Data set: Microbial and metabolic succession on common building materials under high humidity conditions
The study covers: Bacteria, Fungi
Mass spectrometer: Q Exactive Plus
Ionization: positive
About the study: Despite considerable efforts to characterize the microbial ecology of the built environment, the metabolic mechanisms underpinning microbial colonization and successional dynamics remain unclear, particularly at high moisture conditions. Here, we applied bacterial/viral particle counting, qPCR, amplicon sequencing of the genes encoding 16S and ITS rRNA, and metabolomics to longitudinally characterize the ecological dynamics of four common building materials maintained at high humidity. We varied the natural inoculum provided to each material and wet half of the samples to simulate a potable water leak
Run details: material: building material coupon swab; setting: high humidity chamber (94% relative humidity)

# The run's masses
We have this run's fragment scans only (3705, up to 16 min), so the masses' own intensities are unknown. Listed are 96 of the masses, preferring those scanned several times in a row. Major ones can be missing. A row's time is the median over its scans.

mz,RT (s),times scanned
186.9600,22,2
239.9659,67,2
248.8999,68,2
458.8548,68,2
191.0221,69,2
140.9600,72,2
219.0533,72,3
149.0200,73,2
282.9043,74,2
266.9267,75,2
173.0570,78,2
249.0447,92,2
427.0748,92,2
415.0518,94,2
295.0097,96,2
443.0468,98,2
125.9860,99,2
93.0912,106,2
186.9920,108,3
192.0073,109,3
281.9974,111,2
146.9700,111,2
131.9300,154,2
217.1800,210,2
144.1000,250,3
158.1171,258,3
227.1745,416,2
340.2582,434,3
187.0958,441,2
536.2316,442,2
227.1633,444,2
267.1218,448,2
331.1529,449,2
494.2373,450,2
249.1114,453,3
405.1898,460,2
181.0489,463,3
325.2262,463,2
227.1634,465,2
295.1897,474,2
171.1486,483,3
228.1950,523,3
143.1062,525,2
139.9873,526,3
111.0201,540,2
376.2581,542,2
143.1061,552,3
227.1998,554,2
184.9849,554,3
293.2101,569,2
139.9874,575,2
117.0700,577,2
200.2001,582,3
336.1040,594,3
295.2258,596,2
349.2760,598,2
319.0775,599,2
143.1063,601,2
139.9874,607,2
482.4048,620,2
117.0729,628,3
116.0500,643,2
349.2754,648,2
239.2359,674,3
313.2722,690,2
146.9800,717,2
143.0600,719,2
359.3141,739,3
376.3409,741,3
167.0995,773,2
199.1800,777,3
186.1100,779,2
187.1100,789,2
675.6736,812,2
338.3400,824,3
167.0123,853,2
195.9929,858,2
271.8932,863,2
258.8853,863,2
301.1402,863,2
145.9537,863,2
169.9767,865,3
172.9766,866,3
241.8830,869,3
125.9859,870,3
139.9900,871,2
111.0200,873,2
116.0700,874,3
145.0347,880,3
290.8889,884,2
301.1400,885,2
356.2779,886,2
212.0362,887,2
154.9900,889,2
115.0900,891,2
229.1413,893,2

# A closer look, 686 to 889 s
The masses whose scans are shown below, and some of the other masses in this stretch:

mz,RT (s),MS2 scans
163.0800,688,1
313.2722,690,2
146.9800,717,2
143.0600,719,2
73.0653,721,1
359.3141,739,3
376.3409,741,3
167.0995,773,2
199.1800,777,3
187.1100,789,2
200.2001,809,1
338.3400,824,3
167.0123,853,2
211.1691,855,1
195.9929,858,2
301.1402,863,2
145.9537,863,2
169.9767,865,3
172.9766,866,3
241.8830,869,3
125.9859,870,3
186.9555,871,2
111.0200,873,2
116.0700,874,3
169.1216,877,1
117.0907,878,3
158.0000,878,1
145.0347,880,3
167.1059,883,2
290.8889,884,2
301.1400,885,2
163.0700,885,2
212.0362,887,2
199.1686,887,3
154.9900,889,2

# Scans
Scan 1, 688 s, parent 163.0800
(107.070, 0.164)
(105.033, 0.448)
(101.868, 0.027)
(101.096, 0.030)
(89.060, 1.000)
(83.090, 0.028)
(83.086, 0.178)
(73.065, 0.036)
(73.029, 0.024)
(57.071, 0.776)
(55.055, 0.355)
Fragments with one fitting formula: 89.060 C4H9O2+, 83.086 C6H11+, 57.071 C4H9+, 55.055 C4H7+.

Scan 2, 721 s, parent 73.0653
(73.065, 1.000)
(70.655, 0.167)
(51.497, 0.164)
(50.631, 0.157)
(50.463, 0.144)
The ion is C4H9O+. Possibly formed in the source.

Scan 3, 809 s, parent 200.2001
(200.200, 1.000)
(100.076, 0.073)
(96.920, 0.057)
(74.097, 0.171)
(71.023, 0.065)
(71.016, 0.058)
Ion C12H26NO+, likely [M+H]+ of C12H25NO; structure open. Estimated probability 0.89.
Fragment ions: m/z 200.200 C12H26NO+ (precursor); m/z 100.076 C5H10NO+; m/z 74.097 C4H12N+
Candidates for C12H25NO [M+H]+, with the chance of each: N,N-diethyloctanamide, CCCCCCCC(=O)N(CC)CC, p=0.26; something else, p=0.74

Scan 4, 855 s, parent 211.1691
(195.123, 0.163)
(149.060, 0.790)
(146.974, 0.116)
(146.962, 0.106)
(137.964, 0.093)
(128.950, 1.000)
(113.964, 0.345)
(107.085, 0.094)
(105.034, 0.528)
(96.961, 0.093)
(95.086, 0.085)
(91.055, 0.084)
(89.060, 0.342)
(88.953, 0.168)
Ion C13H23O2+, likely [M+H]+ of C13H22O2; structure open. Some main peaks are unassigned, so the spectrum may be mixed.

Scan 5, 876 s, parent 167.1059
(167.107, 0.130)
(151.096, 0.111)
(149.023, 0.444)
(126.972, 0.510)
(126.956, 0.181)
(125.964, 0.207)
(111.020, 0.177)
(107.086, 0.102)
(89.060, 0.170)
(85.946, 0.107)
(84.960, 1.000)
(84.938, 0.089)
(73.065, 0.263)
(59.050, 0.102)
The ion is C10H15O2+. A better scan would help confirm this. Some main peaks are unassigned, so the spectrum may be mixed.

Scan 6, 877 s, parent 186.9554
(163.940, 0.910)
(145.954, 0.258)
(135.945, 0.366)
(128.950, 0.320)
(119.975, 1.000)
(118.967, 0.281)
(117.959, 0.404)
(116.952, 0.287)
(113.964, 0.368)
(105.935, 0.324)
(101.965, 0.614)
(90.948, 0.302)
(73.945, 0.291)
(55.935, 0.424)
Reads as inorganic or metal-containing ion. Estimated probability 0.80.

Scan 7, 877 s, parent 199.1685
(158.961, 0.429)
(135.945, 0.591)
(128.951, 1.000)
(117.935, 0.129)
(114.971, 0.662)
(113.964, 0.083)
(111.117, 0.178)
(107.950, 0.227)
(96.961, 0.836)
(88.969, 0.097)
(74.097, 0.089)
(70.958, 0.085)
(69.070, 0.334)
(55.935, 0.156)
Tentative composition C12H23O2+. Some main peaks are unassigned, so the spectrum may be mixed.

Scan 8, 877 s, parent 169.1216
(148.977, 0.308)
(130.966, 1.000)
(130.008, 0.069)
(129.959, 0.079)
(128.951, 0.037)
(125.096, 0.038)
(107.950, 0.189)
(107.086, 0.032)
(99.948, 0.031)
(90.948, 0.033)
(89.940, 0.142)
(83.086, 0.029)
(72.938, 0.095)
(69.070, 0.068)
Tentative composition C10H17O2+. Some main peaks are unassigned, so the spectrum may be mixed.

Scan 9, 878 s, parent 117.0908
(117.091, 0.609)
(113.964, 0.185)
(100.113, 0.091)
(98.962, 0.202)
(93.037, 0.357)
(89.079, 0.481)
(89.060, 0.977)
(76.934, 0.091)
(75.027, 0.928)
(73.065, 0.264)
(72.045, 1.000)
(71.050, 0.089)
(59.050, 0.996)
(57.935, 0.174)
The ion is C6H13O2+. Some main peaks are unassigned, so the spectrum may be mixed.

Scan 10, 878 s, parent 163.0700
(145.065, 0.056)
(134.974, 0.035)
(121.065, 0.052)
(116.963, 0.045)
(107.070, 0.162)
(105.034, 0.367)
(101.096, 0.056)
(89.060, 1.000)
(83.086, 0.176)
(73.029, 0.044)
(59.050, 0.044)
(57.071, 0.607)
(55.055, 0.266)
Fragments with one fitting formula: 107.070 C4H11O3+, 89.060 C4H9O2+.

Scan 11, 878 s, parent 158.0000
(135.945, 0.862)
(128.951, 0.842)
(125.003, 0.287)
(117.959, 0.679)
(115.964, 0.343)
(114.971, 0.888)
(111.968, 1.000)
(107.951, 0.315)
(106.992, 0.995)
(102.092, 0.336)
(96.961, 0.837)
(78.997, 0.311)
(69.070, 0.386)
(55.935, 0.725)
Reads as inorganic or metal-containing ion. A better scan would help confirm this. Estimated probability 0.78.

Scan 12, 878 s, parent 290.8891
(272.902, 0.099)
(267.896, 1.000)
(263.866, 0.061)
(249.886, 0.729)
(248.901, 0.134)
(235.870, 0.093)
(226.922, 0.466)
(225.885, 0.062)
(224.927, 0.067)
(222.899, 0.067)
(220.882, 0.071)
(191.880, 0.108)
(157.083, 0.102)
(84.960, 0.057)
Reads as inorganic or metal-containing ion. Estimated probability 0.80.

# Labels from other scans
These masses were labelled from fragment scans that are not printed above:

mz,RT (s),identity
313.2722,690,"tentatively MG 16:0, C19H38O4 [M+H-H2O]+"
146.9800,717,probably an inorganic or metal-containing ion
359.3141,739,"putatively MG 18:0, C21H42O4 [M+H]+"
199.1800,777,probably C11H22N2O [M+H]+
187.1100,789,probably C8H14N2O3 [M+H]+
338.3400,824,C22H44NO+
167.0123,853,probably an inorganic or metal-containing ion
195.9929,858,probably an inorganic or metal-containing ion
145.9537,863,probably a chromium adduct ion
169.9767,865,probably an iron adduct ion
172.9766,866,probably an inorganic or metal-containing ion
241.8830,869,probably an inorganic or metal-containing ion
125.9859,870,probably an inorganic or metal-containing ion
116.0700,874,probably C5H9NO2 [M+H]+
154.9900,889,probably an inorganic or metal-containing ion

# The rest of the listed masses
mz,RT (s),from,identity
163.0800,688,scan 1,unlabelled
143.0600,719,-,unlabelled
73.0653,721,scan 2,probably C4H9O+
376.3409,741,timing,probably [M+NH4]+ of the molecule that gives 359.3141 (putatively MG 18:0)
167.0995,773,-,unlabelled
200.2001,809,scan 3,probably C12H25NO [M+H]+
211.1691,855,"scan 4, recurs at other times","probably C13H22O2 [M+H]+ (the spectrum may be mixed) (perhaps background, or a peak's tail)"
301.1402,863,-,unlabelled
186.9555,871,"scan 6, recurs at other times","probably an inorganic or metal-containing ion (perhaps background, or a peak's tail)"
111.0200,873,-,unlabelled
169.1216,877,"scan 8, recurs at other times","tentatively C10H17O2+ (the spectrum may be mixed) (perhaps background, or a peak's tail)"
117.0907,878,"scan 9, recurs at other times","probably C6H13O2+ (the spectrum may be mixed) (perhaps background, or a peak's tail)"
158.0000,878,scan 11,probably an inorganic or metal-containing ion
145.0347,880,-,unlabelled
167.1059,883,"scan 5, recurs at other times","probably C10H15O2+ (the spectrum may be mixed) (perhaps background, or a peak's tail)"
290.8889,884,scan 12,probably an inorganic or metal-containing ion
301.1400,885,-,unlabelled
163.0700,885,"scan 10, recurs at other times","unlabelled (perhaps background, or a peak's tail)"
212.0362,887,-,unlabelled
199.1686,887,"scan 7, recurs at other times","tentatively C12H23O2+ (the spectrum may be mixed) (perhaps background, or a peak's tail)"

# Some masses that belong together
- At 739 s, 2 masses probably come from one molecule, putatively MG 18:0 (C21H42O4): 359.3141 [M+H]+ and 376.3409 [M+NH4]+.